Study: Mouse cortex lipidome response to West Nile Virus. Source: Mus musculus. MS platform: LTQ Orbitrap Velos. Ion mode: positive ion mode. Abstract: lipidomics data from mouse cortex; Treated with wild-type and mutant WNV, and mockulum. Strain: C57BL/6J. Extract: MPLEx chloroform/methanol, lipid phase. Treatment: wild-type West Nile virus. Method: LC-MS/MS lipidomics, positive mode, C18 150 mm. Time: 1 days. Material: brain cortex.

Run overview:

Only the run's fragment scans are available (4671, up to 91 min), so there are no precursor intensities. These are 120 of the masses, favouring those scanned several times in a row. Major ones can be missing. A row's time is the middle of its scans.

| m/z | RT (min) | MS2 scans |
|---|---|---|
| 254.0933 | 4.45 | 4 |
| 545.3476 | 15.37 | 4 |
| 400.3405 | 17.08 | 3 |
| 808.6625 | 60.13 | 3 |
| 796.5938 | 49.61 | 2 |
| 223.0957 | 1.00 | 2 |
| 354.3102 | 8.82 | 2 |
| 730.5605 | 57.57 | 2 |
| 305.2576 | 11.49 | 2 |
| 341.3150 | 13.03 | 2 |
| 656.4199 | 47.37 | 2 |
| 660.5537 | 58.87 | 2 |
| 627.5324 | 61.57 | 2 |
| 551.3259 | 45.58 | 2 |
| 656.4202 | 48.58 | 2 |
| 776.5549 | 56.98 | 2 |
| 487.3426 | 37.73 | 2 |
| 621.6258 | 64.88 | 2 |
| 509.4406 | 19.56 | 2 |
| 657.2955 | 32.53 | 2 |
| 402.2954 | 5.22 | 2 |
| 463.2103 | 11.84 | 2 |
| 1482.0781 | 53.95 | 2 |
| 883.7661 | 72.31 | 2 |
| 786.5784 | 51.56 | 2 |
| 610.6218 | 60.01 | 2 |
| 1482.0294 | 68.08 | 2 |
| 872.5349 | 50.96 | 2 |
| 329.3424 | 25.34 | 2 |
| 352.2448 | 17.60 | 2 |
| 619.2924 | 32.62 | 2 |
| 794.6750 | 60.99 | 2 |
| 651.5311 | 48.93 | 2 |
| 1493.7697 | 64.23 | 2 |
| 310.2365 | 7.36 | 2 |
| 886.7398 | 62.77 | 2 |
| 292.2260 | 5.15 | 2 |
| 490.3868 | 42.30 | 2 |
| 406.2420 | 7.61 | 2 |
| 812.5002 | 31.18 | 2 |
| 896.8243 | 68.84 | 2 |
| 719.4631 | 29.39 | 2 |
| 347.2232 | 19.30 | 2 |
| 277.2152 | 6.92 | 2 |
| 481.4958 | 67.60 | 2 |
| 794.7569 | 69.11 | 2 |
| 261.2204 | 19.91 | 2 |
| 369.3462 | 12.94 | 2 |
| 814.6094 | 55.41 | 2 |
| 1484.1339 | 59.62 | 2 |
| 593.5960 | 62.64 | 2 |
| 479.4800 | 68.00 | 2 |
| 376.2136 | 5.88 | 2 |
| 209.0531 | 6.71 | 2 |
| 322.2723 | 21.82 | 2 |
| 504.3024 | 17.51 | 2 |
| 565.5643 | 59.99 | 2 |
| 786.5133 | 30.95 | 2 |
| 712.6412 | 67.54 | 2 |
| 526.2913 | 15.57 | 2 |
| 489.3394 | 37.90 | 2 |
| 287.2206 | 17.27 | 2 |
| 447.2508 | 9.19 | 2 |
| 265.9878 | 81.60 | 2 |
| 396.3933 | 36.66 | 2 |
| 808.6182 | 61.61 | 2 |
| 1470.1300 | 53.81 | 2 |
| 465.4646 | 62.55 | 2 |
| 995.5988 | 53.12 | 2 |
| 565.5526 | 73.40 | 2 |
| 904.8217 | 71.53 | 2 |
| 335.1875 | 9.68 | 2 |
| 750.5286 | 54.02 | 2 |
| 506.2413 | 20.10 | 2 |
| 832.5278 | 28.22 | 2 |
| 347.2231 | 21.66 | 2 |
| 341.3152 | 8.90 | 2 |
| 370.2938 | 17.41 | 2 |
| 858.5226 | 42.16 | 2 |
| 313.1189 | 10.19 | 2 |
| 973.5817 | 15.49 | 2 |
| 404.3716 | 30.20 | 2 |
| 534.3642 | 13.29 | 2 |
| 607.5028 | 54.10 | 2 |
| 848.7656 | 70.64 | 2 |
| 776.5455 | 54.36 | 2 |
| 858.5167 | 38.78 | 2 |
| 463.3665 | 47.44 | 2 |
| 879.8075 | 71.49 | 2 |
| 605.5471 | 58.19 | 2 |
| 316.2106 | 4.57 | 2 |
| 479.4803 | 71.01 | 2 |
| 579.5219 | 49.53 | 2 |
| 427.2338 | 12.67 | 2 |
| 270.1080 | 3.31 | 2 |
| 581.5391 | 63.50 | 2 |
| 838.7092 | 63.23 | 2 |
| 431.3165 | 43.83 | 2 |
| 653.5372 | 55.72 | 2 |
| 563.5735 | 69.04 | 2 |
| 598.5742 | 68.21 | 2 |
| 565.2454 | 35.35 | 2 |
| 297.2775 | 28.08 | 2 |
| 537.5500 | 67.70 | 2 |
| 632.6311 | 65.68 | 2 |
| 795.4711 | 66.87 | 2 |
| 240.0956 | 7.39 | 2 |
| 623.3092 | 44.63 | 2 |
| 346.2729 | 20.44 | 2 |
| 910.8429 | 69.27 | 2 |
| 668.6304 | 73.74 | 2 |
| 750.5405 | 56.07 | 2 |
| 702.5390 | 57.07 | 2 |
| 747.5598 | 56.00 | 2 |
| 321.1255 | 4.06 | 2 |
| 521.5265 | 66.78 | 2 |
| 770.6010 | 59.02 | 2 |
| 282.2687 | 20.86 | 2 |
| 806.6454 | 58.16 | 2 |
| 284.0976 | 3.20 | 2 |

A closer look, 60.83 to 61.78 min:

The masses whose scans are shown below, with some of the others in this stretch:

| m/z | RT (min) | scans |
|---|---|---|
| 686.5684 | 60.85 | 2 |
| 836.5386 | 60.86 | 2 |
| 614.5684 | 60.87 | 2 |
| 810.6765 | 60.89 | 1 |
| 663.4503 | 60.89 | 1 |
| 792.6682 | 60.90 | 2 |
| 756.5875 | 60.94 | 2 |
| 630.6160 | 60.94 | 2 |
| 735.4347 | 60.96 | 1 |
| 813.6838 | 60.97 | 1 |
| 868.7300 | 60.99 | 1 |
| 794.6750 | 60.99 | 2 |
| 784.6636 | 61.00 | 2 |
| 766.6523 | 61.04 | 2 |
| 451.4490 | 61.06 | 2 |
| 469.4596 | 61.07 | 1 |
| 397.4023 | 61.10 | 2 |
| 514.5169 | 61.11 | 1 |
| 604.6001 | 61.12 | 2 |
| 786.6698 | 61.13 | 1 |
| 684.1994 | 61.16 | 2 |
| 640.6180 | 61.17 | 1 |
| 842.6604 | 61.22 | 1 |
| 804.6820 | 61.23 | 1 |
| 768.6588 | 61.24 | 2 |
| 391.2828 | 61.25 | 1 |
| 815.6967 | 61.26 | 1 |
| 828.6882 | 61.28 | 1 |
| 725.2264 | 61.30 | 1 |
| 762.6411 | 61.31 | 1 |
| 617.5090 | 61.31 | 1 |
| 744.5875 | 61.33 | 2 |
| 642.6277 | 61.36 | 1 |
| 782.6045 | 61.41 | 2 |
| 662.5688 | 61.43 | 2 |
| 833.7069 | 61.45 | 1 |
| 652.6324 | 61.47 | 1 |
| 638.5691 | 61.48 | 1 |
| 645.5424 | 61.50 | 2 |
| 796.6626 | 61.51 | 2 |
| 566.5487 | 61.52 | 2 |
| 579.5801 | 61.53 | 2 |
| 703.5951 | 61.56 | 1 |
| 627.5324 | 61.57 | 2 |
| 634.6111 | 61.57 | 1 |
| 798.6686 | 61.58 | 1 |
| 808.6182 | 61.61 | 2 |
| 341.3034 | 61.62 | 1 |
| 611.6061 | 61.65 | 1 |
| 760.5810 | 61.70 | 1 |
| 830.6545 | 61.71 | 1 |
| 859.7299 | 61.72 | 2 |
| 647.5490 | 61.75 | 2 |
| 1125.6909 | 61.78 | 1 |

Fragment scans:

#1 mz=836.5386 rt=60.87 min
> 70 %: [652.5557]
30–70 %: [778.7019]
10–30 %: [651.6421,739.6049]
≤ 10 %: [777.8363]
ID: Ion C46H79NO10P+, likely [M+H]+ of C46H78NO10P; structure open. Likely class: Glycerophospholipids. This scan alone may not settle the call.

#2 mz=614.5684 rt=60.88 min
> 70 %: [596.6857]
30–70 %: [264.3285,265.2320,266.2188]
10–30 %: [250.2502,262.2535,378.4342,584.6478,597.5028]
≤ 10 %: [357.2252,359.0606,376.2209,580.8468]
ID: Ion formula probably C37H76NO5+. This scan alone may not settle the call.

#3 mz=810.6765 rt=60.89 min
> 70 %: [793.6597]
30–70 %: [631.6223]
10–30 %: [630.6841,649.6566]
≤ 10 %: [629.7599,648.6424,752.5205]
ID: The ion is C48H92NO8+. This scan alone may not settle the call.

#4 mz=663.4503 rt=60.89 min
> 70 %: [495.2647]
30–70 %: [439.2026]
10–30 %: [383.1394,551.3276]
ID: Formula candidates: C42H64O4P+, score 0.62. Top candidate: [M+H]+ of C42H63O4P. Under C42H64O4P+: fragments: 551.3276 C34H48O4P+, 495.2647 C30H40O4P+, 439.2026 C26H32O4P+, 383.1394 C22H24O4P+. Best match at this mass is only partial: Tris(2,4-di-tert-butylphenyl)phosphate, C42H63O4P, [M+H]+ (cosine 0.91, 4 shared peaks).

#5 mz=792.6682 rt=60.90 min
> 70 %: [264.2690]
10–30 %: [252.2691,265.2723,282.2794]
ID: Tentatively the lipid HexCer 42:2;O2 (C48H91NO8, [M+H-H2O]+).
Assigned peaks: 282.2794 C18H36NO+ | 264.2690 C18H34N+ | 252.2691 C17H34N+

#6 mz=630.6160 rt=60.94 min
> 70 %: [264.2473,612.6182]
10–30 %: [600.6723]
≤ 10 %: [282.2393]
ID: The ion is C42H80NO2+. This scan alone may not settle the call. Much of the strong signal is not assigned to this ion.

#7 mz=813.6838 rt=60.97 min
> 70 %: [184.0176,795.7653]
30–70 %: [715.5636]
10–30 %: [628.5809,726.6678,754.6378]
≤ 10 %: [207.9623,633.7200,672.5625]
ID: Ion formula probably C47H94N2O6P+. This scan alone may not settle the call.

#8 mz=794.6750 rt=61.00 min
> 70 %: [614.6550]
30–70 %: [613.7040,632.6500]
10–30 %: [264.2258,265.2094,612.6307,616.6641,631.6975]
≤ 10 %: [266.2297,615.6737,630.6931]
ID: Ion formula probably C48H90NO7+. What was isolated is the M+2 isotope of that ion.

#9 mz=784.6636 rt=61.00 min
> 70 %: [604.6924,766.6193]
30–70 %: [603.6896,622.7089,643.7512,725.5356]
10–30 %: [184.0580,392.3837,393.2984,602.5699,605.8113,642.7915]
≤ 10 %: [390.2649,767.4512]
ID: The ion is C46H90NO8+. This scan alone may not settle the call. Much of the strong signal is not assigned to this ion.

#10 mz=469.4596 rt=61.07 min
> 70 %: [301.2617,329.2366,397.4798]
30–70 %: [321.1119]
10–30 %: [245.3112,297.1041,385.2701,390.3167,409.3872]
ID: Ion formula probably C30H61O3+. This scan alone may not settle the call.

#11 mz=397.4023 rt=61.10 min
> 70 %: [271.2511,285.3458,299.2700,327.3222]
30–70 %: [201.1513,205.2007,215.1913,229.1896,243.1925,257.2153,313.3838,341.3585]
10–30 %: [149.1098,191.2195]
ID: Ion formula probably C26H53O2+. Much of the strong signal is not assigned to this ion.

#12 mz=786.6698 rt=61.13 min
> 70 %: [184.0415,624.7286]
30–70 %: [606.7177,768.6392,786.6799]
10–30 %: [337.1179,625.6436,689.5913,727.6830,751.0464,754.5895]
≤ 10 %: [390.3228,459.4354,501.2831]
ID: Ion formula probably C46H90NO8+. What was isolated is the M+2 isotope of that ion.

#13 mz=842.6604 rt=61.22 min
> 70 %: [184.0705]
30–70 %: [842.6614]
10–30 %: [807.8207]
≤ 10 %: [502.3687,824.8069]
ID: The ion is C48H93NO8P+.

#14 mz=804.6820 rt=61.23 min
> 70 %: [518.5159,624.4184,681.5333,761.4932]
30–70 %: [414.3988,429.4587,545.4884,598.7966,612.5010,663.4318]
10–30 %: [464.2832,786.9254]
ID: Ion formula probably C46H95NO7P+. This scan alone may not settle the call.

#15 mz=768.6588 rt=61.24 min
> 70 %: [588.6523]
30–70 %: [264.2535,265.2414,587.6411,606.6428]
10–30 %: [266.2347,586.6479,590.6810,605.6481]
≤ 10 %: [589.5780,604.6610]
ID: Ion formula probably C46H88NO7+. What was isolated is the M+2 isotope of that ion.

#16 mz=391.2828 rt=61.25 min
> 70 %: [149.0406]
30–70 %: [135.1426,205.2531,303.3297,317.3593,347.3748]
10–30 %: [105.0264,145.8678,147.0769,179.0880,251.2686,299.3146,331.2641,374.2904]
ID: Ion formula probably C24H39O4+. This scan alone may not settle the call. Much of the strong signal is not assigned to this ion.

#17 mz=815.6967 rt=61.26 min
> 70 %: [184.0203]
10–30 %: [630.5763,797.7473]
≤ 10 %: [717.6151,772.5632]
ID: Ion formula probably C47H96N2O6P+. This scan alone may not settle the call.

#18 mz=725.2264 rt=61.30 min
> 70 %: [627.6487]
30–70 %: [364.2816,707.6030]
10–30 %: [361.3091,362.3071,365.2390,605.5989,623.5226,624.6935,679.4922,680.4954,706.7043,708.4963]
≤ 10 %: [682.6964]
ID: Ion formula probably C33H41O18+. This scan alone may not settle the call. Much of the strong signal is not assigned to this ion.

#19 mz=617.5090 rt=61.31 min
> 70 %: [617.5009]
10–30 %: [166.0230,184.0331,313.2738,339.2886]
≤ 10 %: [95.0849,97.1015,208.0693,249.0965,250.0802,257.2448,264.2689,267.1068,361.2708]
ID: Fragments with one fitting formula: 97.1015 C7H13+, 95.0849 C7H11+. No confident formula. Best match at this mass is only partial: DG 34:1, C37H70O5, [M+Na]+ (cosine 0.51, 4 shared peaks).

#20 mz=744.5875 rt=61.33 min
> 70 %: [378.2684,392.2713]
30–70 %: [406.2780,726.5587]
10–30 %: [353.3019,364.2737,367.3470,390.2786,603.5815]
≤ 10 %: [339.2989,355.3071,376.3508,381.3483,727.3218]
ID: Likely the lipid PE 37:0 (C42H84NO8P, [M+H-H2O]+).
Assigned peaks: 603.5815 C37H80O3P+ loss of C5H3NO4 | 390.2786 C27H36NO+

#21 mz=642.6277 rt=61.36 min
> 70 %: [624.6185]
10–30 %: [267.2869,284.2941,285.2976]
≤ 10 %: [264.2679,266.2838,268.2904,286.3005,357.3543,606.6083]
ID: Ion formula probably C40H82NO4+. What was isolated is the M+2 isotope of that ion.

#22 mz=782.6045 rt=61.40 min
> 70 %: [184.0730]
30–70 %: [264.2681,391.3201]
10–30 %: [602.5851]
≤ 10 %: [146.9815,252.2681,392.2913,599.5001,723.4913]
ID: Ion formula probably C45H85NO7P+.
Assigned peaks: 602.5851 C40H76NO2+ loss of C5H9O5P | 599.5001 C39H67O4+ | 392.2913 C20H43NO4P+ | 391.3201 C25H43O3+ | 264.2681 C18H34N+ | 252.2681 C17H34N+ | 184.0730 C5H15NO4P+

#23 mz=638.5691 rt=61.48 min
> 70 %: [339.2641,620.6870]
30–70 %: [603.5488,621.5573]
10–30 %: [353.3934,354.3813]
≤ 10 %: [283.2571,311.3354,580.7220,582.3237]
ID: Ion formula probably C39H76NO5+. This scan alone may not settle the call. Much of the strong signal is not assigned to this ion.

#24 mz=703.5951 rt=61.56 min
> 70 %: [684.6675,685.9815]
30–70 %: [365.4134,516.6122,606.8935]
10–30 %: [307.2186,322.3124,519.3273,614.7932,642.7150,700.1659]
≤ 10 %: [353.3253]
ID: Ion formula probably C43H79N2O5+. Another ion of the same compound would help confirm this.

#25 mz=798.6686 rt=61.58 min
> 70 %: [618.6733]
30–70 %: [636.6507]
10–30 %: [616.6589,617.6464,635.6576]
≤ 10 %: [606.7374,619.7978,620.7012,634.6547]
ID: Ion formula probably C47H90NO8+. What was isolated is the M+2 isotope of that ion.

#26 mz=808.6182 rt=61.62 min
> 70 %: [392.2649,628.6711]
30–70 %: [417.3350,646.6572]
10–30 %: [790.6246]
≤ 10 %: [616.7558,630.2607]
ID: Ion formula probably C47H87NO7P+. Likely class: Glycerophospholipids.
Assigned peaks: 628.6711 C44H86N+ loss of C3HO7P | 417.3350 C27H45O3+

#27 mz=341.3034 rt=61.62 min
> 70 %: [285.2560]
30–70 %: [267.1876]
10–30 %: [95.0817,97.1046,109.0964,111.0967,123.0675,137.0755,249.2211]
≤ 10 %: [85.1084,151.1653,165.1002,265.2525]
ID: Ion formula probably C21H41O3+.

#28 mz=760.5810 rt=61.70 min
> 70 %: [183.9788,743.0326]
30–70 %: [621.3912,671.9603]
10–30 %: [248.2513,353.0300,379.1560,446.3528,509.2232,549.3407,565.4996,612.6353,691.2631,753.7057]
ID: Likely the lipid PC 34:1 (C42H82NO8P, [M+H]+).

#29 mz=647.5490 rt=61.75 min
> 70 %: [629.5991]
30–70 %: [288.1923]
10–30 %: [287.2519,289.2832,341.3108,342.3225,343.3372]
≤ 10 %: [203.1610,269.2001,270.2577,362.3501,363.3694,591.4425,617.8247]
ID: Ion formula probably C41H73O5+. What was isolated is the M+2 isotope of that ion.

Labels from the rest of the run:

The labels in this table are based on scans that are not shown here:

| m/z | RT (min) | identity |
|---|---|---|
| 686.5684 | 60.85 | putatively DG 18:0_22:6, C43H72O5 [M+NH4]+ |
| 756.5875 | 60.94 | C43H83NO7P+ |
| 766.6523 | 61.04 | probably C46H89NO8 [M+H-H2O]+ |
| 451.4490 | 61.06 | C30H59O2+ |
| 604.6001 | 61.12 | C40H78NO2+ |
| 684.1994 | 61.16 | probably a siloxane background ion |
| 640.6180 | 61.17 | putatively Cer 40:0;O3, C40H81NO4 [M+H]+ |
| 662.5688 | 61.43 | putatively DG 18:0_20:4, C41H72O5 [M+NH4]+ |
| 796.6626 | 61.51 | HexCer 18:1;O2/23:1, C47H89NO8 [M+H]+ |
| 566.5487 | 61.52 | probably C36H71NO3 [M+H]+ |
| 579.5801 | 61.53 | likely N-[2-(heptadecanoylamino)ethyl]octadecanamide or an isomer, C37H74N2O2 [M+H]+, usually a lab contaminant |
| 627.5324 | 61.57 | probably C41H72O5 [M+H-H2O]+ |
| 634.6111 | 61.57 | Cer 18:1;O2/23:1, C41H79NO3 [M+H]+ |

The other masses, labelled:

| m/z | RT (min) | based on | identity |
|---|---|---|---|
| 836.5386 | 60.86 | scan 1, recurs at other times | probably C46H78NO10P [M+H]+ (perhaps background, or a peak's tail) |
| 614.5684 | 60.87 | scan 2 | tentatively C37H76NO5+ |
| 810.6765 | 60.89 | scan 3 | probably C48H92NO8+ |
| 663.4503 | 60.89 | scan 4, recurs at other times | unassigned (perhaps background, or a peak's tail) |
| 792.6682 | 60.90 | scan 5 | tentatively HexCer 42:2;O2, C48H91NO8 [M+H-H2O]+ |
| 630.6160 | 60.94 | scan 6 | probably C42H80NO2+ (the spectrum may be mixed) |
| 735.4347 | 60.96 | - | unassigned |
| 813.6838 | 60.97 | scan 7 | tentatively C47H94N2O6P+ |
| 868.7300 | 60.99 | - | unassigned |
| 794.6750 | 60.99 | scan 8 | perhaps an isotope peak of C48H90NO7+ |
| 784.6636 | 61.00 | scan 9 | probably C46H90NO8+ (the spectrum may be mixed) |
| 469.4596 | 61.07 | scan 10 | tentatively C30H61O3+ |
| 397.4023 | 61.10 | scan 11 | tentatively C26H53O2+ (the spectrum may be mixed) |
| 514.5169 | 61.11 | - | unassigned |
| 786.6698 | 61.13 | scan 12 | perhaps an isotope peak of C46H90NO8+ |
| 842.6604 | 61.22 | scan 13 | probably C48H93NO8P+ |
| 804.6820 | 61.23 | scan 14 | tentatively C46H95NO7P+ |
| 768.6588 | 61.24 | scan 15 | perhaps an isotope peak of C46H88NO7+ |
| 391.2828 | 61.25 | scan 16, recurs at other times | tentatively C24H39O4+ (the spectrum may be mixed) (perhaps background, or a peak's tail) |
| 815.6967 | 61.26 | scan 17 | tentatively C47H96N2O6P+ |
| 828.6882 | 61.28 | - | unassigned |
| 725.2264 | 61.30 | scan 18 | tentatively C33H41O18+ (the spectrum may be mixed) |
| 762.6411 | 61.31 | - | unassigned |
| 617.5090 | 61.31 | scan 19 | unassigned |
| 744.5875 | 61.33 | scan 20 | likely PE 37:0, C42H84NO8P [M+H-H2O]+ |
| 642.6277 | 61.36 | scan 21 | perhaps an isotope peak of C40H82NO4+ |
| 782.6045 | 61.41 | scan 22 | tentatively C45H85NO7P+ |
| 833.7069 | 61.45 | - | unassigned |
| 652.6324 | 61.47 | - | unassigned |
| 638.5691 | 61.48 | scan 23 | tentatively C39H76NO5+ (the spectrum may be mixed) |
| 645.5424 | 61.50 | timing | probably [M+H]+ of the molecule that gives 662.5688 (putatively DG 18:0_20:4) |
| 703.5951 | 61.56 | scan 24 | tentatively C43H79N2O5+ |
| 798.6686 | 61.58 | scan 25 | perhaps an isotope peak of C47H90NO8+ |
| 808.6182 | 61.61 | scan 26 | tentatively C47H87NO7P+ |
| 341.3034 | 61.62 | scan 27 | tentatively C21H41O3+ |
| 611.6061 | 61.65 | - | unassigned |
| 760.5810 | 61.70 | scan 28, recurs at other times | likely PC 34:1, C42H82NO8P [M+H]+ (perhaps background, or a peak's tail) |
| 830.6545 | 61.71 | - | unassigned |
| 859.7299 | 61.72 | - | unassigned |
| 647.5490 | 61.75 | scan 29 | perhaps an isotope peak of C41H73O5+ |
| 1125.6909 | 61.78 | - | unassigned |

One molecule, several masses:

- At 61.43 min, 2 masses probably come from one molecule, putatively DG 18:0_20:4 (C41H72O5): 662.5688 [M+NH4]+ and 645.5424 [M+H]+.